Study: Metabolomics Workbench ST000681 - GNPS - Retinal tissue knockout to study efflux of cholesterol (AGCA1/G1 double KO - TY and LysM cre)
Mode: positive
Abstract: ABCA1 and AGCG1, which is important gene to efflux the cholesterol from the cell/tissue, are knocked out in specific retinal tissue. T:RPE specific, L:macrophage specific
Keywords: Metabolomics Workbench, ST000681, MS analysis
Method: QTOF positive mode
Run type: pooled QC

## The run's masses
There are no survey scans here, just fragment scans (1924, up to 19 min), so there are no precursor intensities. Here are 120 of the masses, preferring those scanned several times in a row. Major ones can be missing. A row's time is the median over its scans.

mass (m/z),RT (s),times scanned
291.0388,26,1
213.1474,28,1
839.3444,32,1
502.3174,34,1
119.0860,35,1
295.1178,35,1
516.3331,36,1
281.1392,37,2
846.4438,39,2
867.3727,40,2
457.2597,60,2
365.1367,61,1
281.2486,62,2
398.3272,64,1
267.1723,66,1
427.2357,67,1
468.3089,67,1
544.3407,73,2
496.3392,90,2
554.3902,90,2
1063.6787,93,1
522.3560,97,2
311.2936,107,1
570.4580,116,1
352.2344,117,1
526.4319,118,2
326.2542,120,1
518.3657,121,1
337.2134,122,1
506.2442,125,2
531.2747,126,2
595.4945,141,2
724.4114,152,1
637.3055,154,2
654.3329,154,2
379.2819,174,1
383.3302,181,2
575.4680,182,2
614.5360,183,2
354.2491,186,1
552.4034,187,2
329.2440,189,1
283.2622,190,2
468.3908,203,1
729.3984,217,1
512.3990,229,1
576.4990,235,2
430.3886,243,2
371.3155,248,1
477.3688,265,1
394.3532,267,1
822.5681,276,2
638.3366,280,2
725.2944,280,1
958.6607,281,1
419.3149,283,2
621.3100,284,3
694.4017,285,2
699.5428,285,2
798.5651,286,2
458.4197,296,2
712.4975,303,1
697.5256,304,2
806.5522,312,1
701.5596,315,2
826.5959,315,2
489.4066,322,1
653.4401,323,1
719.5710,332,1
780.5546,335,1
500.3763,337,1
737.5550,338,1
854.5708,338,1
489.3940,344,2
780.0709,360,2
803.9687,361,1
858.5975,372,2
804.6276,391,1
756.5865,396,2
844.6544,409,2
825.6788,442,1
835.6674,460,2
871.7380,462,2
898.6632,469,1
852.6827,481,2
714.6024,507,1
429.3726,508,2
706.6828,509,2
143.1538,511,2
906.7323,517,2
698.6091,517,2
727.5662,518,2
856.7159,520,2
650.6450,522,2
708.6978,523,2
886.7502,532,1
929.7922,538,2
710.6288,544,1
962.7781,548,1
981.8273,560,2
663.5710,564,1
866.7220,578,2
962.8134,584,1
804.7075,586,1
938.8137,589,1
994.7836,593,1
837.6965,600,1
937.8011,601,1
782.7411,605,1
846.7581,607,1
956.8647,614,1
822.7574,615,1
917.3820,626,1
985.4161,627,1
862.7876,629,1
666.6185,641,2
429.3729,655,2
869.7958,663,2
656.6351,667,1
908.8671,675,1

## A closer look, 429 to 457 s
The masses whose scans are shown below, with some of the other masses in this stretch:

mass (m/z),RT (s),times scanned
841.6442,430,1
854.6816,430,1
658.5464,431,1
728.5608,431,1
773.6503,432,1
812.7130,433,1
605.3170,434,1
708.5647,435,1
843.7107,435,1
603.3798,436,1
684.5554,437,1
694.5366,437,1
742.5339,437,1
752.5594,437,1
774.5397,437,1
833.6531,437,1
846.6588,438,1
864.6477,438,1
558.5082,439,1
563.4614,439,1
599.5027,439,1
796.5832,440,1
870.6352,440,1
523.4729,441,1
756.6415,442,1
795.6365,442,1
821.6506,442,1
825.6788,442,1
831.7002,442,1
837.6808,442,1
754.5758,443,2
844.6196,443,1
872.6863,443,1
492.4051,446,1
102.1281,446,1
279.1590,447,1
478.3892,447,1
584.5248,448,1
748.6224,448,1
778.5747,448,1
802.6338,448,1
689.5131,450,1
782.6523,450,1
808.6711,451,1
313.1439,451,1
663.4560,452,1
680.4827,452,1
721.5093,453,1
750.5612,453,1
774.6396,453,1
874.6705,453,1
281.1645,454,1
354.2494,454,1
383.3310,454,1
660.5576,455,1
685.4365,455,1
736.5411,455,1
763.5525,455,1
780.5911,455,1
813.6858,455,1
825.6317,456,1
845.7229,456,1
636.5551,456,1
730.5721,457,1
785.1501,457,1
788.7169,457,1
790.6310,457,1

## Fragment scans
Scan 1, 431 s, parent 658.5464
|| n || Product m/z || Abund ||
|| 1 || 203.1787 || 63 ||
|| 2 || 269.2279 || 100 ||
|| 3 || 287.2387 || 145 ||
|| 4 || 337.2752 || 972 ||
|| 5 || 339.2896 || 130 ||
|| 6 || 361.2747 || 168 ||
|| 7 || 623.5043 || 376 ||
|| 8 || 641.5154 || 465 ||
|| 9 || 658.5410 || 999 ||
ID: Composition C41H72NO5+; not identified further. (p = 1.00). Class: Glycerolipids.
Annotated peaks:
  658.5410 C41H72NO5+ (precursor)
  641.5154 C41H69O5+ (NH3 lost)
  623.5043 C41H67O4+ (H2O + NH3 lost)
  361.2747 C23H37O3+
  339.2896 C21H39O3+
  269.2279 C20H29+
  203.1787 C15H23+

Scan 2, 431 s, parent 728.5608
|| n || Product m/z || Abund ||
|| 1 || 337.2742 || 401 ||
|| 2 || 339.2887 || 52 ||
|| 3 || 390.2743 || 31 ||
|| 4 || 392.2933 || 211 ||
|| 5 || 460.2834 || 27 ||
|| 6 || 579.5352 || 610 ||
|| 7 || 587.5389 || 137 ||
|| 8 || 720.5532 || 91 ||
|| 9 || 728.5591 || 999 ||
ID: Tentatively the lipid PE O-36:3 (C41H78NO7P, [M+H]+). (p = 0.50).
Annotated peaks:
  728.5591 C41H79NO7P+ (precursor)
  587.5389 C39H71O3+
  579.5352 C37H71O4+
  460.2834 C23H43NO6P+
  390.2743 C20H41NO4P+
  339.2887 C21H39O3+
  337.2742 C21H37O3+

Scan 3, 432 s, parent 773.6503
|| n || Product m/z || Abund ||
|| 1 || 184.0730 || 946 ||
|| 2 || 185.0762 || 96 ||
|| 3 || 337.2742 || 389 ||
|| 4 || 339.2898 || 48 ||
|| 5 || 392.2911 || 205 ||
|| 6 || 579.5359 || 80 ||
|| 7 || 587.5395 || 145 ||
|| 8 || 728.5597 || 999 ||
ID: SM 39:1;O2, C44H89N2O6P, [M+H]+; sphingomyelin by its class-specific fragments.
Annotated peaks:
  392.2911 C20H43NO4P+
  184.0730 C5H15NO4P+

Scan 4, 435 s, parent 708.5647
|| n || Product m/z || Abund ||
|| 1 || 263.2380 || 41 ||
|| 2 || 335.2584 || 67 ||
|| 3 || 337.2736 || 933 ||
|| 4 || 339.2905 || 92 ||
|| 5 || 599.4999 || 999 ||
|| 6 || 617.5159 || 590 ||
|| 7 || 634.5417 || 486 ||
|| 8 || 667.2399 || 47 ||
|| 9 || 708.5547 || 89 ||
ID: Candidate ion formulas, none certain: C44H74N3O4+, score 0.10.

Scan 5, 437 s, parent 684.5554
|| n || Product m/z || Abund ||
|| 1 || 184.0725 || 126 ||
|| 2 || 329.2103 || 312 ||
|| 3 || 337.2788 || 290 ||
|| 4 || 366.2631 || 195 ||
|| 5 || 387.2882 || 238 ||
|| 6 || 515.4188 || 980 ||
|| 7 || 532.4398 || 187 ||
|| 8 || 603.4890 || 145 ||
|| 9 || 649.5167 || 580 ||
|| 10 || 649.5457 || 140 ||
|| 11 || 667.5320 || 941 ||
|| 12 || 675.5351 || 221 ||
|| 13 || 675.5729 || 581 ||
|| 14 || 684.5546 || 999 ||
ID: Best ion formula, uncertain: C43H74NO5+. (p = 0.56).
Annotated peaks:
  684.5546 C43H74NO5+ (precursor)
  667.5320 C43H71O5+ (NH3 lost)
  649.5457 C43H71NO3+•
  649.5167 C43H69O4+ (H2O + NH3 lost)
  603.4890 C37H65NO5+•
  387.2882 C25H39O3+
  366.2631 C21H36NO4+
  329.2103 C21H29O3+

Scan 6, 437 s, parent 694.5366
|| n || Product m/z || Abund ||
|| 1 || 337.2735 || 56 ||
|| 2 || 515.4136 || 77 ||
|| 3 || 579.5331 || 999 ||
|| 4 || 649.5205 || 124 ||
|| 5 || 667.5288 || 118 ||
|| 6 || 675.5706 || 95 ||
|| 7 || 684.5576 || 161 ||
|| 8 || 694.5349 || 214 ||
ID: Best ion formula, uncertain: C37H77NO8P+.

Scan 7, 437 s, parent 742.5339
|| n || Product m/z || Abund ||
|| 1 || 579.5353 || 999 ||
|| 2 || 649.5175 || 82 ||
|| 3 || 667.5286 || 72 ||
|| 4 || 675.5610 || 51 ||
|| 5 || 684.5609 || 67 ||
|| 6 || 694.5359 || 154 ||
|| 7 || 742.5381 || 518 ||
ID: Likely the lipid PE 34:0 (C39H78NO8P, [M+Na]+). (p = 0.89).
Annotated peaks:
  742.5381 C39H78NNaO8P+ (precursor)
  694.5359 C37H77NO8P+ (C2HNa lost)
  667.5286 C36H76O8P+ (C3H2NNa lost)
  649.5175 C36H74O7P+ (C3H4NNaO lost)

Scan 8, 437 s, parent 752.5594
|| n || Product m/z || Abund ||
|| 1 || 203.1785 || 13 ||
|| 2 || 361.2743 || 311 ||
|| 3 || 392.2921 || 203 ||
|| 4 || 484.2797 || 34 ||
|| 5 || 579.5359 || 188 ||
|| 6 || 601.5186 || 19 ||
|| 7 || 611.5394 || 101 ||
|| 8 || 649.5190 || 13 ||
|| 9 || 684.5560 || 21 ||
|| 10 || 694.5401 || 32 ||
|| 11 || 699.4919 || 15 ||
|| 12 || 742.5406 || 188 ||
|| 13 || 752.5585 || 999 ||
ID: Tentatively the lipid PE O-38:5 (C43H78NO7P, [M+H]+). (p = 0.56).
Annotated peaks:
  752.5585 C43H79NO7P+ (precursor)
  611.5394 C41H71O3+
  601.5186 C39H69O4+
  579.5359 C37H71O4+
  484.2797 C25H43NO6P+
  361.2743 C23H37O3+
  203.1785 C15H23+

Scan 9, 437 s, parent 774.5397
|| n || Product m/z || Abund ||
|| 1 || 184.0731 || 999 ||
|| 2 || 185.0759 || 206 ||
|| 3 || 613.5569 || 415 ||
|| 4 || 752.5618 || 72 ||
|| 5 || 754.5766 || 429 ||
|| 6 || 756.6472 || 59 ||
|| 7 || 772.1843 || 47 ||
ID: Comes out with scan 8, and together they fit one molecule, C43H78NO7P, as [M+H]+ there and [M+Na]+ here. So this ion is probably C43H78NNaO7P+.
Annotated peaks:
  613.5569 C41H73O3+

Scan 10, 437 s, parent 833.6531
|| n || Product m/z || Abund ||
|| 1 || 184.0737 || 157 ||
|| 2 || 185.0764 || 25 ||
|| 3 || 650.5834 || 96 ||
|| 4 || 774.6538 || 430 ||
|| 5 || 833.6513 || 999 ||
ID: Likely the lipid SM 44:6;O2 (C49H89N2O6P, [M+H]+). (p = 0.72).
Annotated peaks:
  833.6513 C49H90N2O6P+ (precursor)
  184.0737 C5H15NO4P+

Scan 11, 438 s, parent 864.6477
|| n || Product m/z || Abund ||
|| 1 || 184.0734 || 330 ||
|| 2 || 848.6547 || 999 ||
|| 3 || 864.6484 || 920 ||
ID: Composition C50H91NO8P+; not identified further.

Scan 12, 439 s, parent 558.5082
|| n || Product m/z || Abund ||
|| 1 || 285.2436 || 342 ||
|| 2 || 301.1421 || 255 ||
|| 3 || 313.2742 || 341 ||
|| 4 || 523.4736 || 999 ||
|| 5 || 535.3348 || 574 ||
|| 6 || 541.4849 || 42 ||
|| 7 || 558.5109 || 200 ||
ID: Fragments are those of a diacylglycerol. Mass fits DG 14:0_16:0, C33H64O5, as [M+NH4]+.
Annotated peaks:
  558.5109 C33H68NO5+ (precursor)
  541.4849 C33H65O5+ (NH3 lost)
  523.4736 C33H63O4+ (H2O + NH3 lost)
  313.2742 C19H37O3+
  285.2436 C17H33O3+

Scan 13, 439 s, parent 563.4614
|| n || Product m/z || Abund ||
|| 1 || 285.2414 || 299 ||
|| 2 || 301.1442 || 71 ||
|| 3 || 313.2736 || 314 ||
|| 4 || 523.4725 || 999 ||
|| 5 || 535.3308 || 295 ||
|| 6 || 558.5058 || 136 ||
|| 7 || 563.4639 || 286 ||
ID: Comes out with scan 12, and together they fit one molecule, C33H64O5, as [M+NH4]+ there and [M+Na]+ here. So this ion is probably C33H64NaO5+.
Annotated peaks:
  563.4639 C33H64NaO5+ (precursor)
  313.2736 C19H37O3+
  285.2414 C17H33O3+

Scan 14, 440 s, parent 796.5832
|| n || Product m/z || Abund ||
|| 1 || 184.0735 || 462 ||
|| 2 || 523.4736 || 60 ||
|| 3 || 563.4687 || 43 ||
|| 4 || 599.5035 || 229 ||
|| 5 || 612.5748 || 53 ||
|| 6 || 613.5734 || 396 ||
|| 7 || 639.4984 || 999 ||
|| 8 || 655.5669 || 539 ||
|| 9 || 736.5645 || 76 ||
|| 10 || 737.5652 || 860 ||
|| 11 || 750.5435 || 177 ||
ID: Best ion formula, uncertain: C45H83NO8P+. (p = 0.87). Class: Glycerophospholipids.
Annotated peaks:
  750.5435 C43H77NO7P+ (C2H6O lost)
  737.5652 C43H80NO6P+•
  736.5645 C43H79NO6P+ (C2H4O2 lost)
  655.5669 C43H75O4+
  613.5734 C38H77O5+
  599.5035 C39H67O4+
  563.4687 C35H63O5+
  184.0735 C5H15NO4P+

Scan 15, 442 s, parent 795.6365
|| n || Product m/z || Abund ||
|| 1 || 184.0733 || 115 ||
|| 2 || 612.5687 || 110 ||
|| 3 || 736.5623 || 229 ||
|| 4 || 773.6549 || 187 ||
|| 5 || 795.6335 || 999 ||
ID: Ion C44H89N2NaO6P+, likely [M+Na]+ of C44H89N2O6P; structure open. (p = 0.91). Class: Sphingolipids.
Annotated peaks:
  795.6335 C44H89N2NaO6P+ (precursor)
  736.5623 C41H80NNaO6P+ (C3H9N lost)

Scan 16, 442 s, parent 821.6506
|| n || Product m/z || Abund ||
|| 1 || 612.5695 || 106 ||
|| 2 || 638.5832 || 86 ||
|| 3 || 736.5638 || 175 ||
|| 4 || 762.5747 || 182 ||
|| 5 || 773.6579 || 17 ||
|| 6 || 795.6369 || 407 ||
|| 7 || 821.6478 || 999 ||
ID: Best ion formula, uncertain: C46H91N2NaO6P+. This scan alone may not settle the call. (p = 0.90).
Annotated peaks:
  821.6478 C46H91N2NaO6P+ (precursor)
  762.5747 C43H82NNaO6P+ (C3H9N lost)
  736.5638 C41H80NNaO6P+ (C5H11N lost)

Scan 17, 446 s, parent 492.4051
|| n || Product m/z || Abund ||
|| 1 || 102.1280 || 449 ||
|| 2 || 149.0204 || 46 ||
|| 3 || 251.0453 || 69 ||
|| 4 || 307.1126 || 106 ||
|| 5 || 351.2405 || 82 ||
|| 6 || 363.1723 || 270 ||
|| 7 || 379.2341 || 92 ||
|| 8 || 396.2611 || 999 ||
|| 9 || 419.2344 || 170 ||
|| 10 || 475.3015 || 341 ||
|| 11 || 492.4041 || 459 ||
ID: Best ion formula, uncertain: C30H54NO4+. This spectrum alone may not be enough to confirm it. Some main peaks are unassigned, so the spectrum may be mixed.

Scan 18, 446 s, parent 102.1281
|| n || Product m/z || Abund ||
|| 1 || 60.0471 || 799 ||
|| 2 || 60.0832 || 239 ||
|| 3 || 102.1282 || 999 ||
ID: Best ion formula, uncertain: C6H16N+. Some main peaks are unassigned, so the spectrum may be mixed.

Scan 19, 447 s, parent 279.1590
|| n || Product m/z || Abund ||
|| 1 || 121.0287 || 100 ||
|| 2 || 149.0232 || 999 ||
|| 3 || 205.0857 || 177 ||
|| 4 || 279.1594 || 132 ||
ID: [M+H]+ of C16H22O4; a weak lead is Dibutyl phthalate, CCCCOC(=O)c1ccccc1C(=O)OCCCC or something close to it. (p = 0.52). Class: Benzene and substituted derivatives.
Annotated peaks:
  279.1594 C16H23O4+ (precursor)
  205.0857 C12H13O3+ (C4H10O lost)
  149.0232 C8H5O3+
  121.0287 C7H5O2+

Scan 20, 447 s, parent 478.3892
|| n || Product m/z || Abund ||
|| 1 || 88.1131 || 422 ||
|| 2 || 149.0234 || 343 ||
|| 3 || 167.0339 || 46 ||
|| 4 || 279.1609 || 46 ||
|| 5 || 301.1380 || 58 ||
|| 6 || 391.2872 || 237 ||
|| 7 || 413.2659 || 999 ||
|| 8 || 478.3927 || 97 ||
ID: Best ion formula, uncertain: C29H52NO4+. This spectrum alone may not be enough to confirm it.

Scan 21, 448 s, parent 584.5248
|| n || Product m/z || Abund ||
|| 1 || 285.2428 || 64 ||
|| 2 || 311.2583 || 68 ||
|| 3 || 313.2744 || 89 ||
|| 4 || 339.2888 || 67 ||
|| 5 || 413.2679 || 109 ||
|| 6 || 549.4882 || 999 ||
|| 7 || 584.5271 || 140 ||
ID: Ion C35H70NO5+, likely [M+NH4]+ of C35H66O5; structure open. (p = 0.91). Class: Glycerolipids. This scan alone may not settle the call.
Annotated peaks:
  584.5271 C35H70NO5+ (precursor)
  549.4882 C35H65O4+ (H2O + NH3 lost)
  339.2888 C21H39O3+
  313.2744 C19H37O3+
  311.2583 C19H35O3+
  285.2428 C17H33O3+

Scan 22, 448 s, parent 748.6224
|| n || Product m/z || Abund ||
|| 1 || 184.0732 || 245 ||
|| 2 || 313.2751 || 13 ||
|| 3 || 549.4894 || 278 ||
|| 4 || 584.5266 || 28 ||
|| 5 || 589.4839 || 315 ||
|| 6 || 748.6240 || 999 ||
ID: Level 3: PC O-34:0 | C42H86NO7P | [M+H]+. Sum composition; the individual chains are not resolved.
Annotated peaks:
  748.6240 C42H87NO7P+ (precursor)
  184.0732 C5H15NO4P+

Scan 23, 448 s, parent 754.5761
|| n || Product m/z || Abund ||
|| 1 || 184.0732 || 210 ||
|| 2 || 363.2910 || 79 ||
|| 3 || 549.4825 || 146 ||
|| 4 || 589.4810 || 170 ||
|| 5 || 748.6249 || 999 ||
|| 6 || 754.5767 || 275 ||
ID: Best ion formula, uncertain: C43H81NO7P+. Some main peaks are unassigned, so the spectrum may be mixed.

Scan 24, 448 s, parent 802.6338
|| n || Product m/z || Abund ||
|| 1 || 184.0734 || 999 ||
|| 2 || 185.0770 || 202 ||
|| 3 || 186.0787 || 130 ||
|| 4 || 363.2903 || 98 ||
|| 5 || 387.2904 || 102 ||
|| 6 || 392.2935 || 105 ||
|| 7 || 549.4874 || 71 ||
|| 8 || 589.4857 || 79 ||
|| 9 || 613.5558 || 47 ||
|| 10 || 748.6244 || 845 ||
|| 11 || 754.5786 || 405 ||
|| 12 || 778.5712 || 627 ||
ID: PC 37:1, C45H88NO8P, [M+H]+; phosphatidylcholine by its class-specific fragments. Sum composition; the individual chains are not resolved.
Annotated peaks:
  754.5786 C43H81NO7P+
  748.6244 C42H87NO7P+ (C3H2O lost)
  549.4874 C35H65O4+
  387.2904 C25H39O3+
  363.2903 C23H39O3+
  184.0734 C5H15NO4P+

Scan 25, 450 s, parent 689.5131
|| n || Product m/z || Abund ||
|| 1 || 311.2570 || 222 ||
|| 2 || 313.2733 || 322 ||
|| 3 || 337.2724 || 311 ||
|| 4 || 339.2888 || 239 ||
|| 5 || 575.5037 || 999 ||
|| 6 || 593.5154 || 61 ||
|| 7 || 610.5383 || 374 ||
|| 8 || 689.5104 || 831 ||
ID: [M+H]+ of C38H73O8P; a weak lead is CCCCCCC=CCCCCCCCC(=O)OC(COC(=O)CCCCCCCCCCCCCCC)COP(=O)(O)OCCC or something close to it. (p = 0.51).
Annotated peaks:
  689.5104 C38H74O8P+ (precursor)
  593.5154 C37H69O5+ (CH5O3P lost)
  575.5037 C37H67O4+
  339.2888 C21H39O3+
  337.2724 C21H37O3+
  313.2733 C19H37O3+
  311.2570 C19H35O3+
Chance of each structure for C38H73O8P [M+H]+:
  CCCCCCC=CCCCCCCCC(=O)OC(COC(=O)CCCCCCCCCCCCCCC)COP(=O)(O)OCCC, p=0.28
  CCCCCCCC=CCCCCCCCC(=O)OC(COC(=O)CCCCCCCCCCCCCCC)COP(=O)(O)OCC, p=0.11
  CCCCCCC=CCCCCCCCCCC(=O)OC(COC(=O)CCCCCCCCCCCCCCC)COP(=O)(O)OC, p=0.08
  none of these, p=0.53

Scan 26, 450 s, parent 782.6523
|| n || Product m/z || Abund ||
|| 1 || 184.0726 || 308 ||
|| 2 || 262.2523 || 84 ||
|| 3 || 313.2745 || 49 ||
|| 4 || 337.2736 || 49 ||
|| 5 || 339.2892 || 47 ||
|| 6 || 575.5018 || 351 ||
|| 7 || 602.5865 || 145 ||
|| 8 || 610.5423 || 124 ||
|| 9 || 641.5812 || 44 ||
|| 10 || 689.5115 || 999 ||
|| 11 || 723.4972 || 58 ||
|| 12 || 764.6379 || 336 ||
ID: Precursor loses H2O to 764.6379, C6H12O6 to 602.5865.

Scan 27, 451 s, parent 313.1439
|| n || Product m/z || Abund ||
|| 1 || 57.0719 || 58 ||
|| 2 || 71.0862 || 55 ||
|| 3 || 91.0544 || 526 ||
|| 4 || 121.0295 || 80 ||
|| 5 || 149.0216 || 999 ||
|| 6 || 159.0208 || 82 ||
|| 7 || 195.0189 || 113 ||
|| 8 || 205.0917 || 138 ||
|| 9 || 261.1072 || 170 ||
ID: Low-mass fragments fit 91.0544 C7H7+, 71.0862 C5H11+. Possible markers: 91.0544 (benzyl or tropylium).

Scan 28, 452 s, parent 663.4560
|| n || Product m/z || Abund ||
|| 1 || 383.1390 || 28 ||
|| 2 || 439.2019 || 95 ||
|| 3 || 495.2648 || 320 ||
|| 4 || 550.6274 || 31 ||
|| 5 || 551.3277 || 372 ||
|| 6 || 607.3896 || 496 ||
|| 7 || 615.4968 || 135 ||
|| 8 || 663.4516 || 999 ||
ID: Formula C42H63O4P, ion [M+H]+. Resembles Tris(2,4-di-tert-butylphenyl)phosphate (c1(C(C)(C)C)cc(C(C)(C)C)ccc1OP(=O)(Oc1ccc(C(C)(C)C)cc1C(C)(C)C)Oc1ccc(C(C)(C)C)cc1C(C)(C)C) but not peak for peak; possibly an isomer. Belongs to Organic acids and derivatives > Organic phosphoric acids and derivatives.
Annotated peaks:
  663.4516 C42H64O4P+ (precursor)
  607.3896 C38H56O4P+ (C4H8 lost)
  551.3277 C34H48O4P+
  495.2648 C30H40O4P+
  439.2019 C26H32O4P+
  383.1390 C22H24O4P+

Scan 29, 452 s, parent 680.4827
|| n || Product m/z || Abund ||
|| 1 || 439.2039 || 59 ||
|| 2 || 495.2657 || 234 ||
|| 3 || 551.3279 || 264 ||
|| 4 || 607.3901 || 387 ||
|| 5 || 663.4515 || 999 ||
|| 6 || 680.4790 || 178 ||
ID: Elutes with scan 28, and the two masses fit one molecule, C42H63O4P, as [M+H]+ there and [M+NH4]+ here. [M+NH4]+ of C42H63O4P; best candidate, uncertain: Tris(2,4-di-tert-butylphenyl)phosphate, CC(C)(C)c1ccc(OP(=O)(Oc2ccc(C(C)(C)C)cc2C(C)(C)C)Oc2ccc(C(C)(C)C)cc2C(C)(C)C)c(C(C)(C)C)c1. (p = 0.55). Class: Organic phosphoric acids and derivatives.
Annotated peaks:
  680.4790 C42H67NO4P+ (precursor)
  663.4515 C42H64O4P+ (NH3 lost)
  607.3901 C38H56O4P+ (C4H11N lost)
  551.3279 C34H48O4P+
  495.2657 C30H40O4P+
  439.2039 C26H32O4P+
Chance of each structure for C42H63O4P [M+NH4]+:
  Tris(2,4-di-tert-butylphenyl)phosphate, CC(C)(C)c1ccc(OP(=O)(Oc2ccc(C(C)(C)C)cc2C(C)(C)C)Oc2ccc(C(C)(C)C)cc2C(C)(C)C)c(C(C)(C)C)c1, p=0.55
  tris(3,5-ditert-butylphenyl) phosphate, CC(C)(C)c1cc(OP(=O)(Oc2cc(C(C)(C)C)cc(C(C)(C)C)c2)Oc2cc(C(C)(C)C)cc(C(C)(C)C)c2)cc(C(C)(C)C)c1, p=0.04
  none of these, p=0.41

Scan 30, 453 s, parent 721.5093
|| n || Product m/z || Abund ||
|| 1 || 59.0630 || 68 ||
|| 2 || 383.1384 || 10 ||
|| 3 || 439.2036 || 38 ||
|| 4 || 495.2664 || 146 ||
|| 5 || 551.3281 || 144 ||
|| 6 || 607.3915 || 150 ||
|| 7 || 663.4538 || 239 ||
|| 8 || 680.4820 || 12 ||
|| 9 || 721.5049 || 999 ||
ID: Best ion formula, uncertain: C44H70N2O4P+. Another ion of the same compound would help confirm this. (p = 0.88).
Annotated peaks:
  721.5049 C44H70N2O4P+ (precursor)
  680.4820 C42H67NO4P+ (C2H3N lost)
  663.4538 C42H64O4P+ (C2H6N2 lost)
  607.3915 C38H56O4P+
  551.3281 C34H48O4P+
  495.2664 C30H40O4P+
  439.2036 C26H32O4P+

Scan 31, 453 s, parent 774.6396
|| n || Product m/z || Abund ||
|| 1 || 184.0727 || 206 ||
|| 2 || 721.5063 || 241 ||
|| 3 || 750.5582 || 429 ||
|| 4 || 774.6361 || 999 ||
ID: Best ion formula, uncertain: C44H89NO7P+.

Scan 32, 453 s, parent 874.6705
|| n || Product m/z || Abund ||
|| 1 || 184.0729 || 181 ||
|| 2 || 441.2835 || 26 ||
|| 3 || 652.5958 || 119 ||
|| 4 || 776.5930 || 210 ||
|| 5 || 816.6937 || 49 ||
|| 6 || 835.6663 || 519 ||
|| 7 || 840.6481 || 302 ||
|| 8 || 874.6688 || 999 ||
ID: Best ion formula, uncertain: C52H93NO7P+. This scan alone may not settle the call.

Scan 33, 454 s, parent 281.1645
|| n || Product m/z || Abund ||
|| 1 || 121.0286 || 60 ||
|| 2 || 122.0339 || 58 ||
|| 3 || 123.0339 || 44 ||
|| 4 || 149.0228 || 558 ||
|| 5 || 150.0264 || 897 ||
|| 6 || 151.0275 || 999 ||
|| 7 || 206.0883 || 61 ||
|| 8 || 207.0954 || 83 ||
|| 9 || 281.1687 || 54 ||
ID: Best ion formula, uncertain: C16H23O4+. The selected precursor is its M+2 isotope peak.

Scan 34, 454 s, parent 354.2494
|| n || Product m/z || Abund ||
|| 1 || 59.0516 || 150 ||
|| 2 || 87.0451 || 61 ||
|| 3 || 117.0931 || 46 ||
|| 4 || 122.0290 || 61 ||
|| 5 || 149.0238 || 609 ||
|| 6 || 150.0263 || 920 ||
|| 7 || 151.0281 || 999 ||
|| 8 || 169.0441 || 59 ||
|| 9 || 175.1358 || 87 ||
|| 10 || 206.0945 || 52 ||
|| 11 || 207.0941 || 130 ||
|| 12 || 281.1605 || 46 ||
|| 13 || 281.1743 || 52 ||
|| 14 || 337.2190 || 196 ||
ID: Best ion formula, uncertain: C16H36NO7+. This spectrum alone may not be enough to confirm it. Some main peaks are unassigned, so the spectrum may be mixed.

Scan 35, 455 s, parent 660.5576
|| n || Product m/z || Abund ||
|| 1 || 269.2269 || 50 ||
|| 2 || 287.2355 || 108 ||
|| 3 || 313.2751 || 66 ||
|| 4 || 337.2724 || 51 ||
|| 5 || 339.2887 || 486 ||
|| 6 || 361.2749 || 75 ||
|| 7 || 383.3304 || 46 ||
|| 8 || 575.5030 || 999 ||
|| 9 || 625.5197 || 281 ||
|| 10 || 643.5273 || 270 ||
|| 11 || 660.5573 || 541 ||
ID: DG 18:1_20:4, C41H70O5, [M+NH4]+; diacylglycerol by its class-specific fragments.
Annotated peaks:
  660.5573 C41H74NO5+ (precursor)
  643.5273 C41H71O5+ (NH3 lost)
  625.5197 C41H69O4+ (H2O + NH3 lost)
  575.5030 C37H67O4+ (C4H7NO lost)
  383.3304 C27H43O+
  361.2749 C23H37O3+
  339.2887 C21H39O3+
  337.2724 C21H37O3+
  313.2751 C19H37O3+
  287.2355 C20H31O+
  269.2269 C20H29+

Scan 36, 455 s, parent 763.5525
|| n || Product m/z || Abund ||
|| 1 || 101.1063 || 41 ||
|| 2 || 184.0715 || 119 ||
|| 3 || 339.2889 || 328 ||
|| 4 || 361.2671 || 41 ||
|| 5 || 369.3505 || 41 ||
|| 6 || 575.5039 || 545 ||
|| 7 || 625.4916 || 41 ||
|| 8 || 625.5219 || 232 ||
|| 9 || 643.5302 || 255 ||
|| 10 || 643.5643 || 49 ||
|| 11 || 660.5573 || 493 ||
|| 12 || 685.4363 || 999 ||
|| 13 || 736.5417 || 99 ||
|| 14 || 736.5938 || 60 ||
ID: Best ion formula, uncertain: C41H80O10P+.

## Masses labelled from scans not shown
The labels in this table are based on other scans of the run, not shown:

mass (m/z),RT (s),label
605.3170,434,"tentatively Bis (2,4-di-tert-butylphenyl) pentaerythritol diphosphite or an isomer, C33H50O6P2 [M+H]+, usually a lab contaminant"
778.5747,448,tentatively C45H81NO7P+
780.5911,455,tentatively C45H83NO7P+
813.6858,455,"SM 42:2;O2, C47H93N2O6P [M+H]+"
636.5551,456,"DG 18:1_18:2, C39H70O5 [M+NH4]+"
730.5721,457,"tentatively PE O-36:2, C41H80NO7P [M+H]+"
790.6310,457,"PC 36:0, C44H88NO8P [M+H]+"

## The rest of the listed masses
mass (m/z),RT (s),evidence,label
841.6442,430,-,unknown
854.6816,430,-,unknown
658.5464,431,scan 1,C41H72NO5+
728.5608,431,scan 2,"tentatively PE O-36:3, C41H78NO7P [M+H]+"
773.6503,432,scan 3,"SM 39:1;O2, C44H89N2O6P [M+H]+"
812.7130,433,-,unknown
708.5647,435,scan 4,unknown
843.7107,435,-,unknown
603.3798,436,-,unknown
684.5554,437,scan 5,tentatively C43H74NO5+
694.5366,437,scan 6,tentatively C37H77NO8P+
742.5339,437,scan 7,"likely PE 34:0, C39H78NO8P [M+Na]+"
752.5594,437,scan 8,"tentatively PE O-38:5, C43H78NO7P [M+H]+"
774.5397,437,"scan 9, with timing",probably [M+Na]+ of the molecule that gives 752.5594 (tentatively PE O-38:5)
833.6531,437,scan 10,"likely SM 44:6;O2, C49H89N2O6P [M+H]+"
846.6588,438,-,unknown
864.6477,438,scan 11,probably C50H91NO8P+
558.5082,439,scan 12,"DG 14:0_16:0, C33H64O5 [M+NH4]+"
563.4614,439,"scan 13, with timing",probably [M+Na]+ of the molecule that gives 558.5082 (DG 14:0_16:0)
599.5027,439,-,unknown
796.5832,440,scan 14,tentatively C45H83NO8P+
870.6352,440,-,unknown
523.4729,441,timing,probably [M+H-H2O]+ of the molecule that gives 558.5082 (DG 14:0_16:0)
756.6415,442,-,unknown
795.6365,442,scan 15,probably C44H89N2O6P [M+Na]+
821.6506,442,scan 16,tentatively C46H91N2NaO6P+
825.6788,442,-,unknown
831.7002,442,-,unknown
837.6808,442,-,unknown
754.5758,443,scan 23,tentatively C43H81NO7P+ (the spectrum may be mixed)
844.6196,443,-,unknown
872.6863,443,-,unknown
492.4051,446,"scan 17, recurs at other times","tentatively C30H54NO4+ (the spectrum may be mixed) (perhaps background, or a peak's tail)"
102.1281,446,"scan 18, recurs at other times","tentatively C6H16N+ (the spectrum may be mixed) (perhaps background, or a peak's tail)"
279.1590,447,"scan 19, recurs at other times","tentatively Dibutyl phthalate or an isomer, C16H22O4 [M+H]+, usually a lab contaminant (perhaps background, or a peak's tail)"
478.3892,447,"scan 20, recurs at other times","tentatively C29H52NO4+ (perhaps background, or a peak's tail)"
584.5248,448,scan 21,probably C35H66O5 [M+NH4]+
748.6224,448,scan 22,"PC O-34:0, C42H86NO7P [M+H]+"
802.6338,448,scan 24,"PC 37:1, C45H88NO8P [M+H]+"
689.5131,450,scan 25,"tentatively CCCCCCC=CCCCCCCCC(=O)OC(COC(=O)CCCCCCCCCCCCCCC)COP(=O)(O)OCCC or an isomer, C38H73O8P [M+H]+"
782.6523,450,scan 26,unknown
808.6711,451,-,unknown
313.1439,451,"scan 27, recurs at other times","unknown (perhaps background, or a peak's tail)"
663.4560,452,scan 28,"tentatively Tris(2,4-di-tert-butylphenyl)phosphate or an isomer, C42H63O4P [M+H]+, usually a lab contaminant"
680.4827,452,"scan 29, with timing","probably [M+NH4]+ of the molecule that gives 663.4560 (tentatively Tris(2,4-di-tert-butylphenyl)phosphate or an isomer), usually a lab contaminant"
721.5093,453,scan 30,tentatively C44H70N2O4P+
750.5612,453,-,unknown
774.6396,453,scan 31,tentatively C44H89NO7P+
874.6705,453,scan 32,tentatively C52H93NO7P+
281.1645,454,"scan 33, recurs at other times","perhaps an isotope peak of C16H23O4+ (perhaps background, or a peak's tail)"
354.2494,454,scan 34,tentatively C16H36NO7+ (the spectrum may be mixed)
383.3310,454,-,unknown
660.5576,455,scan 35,"DG 18:1_20:4, C41H70O5 [M+NH4]+"
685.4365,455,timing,"probably [M+Na]+ of the molecule that gives 663.4560 (tentatively Tris(2,4-di-tert-butylphenyl)phosphate or an isomer), usually a lab contaminant"
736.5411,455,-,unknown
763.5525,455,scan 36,tentatively C41H80O10P+
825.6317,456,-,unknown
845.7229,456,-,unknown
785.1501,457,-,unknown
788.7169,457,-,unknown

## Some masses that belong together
- At 437 s, 2 masses probably come from one molecule, tentatively PE O-38:5 (C43H78NO7P): 752.5594 [M+H]+ and 774.5397 [M+Na]+.
- At 439 s, 3 masses probably come from one molecule, DG 14:0_16:0 (C33H64O5): 558.5082 [M+NH4]+, 563.4614 [M+Na]+ and 523.4729 [M+H-H2O]+.
- At 452 s, 3 masses probably come from one molecule, tentatively Tris(2,4-di-tert-butylphenyl)phosphate or an isomer (C42H63O4P), usually a lab contaminant: 663.4560 [M+H]+, 685.4365 [M+Na]+ and 680.4827 [M+NH4]+.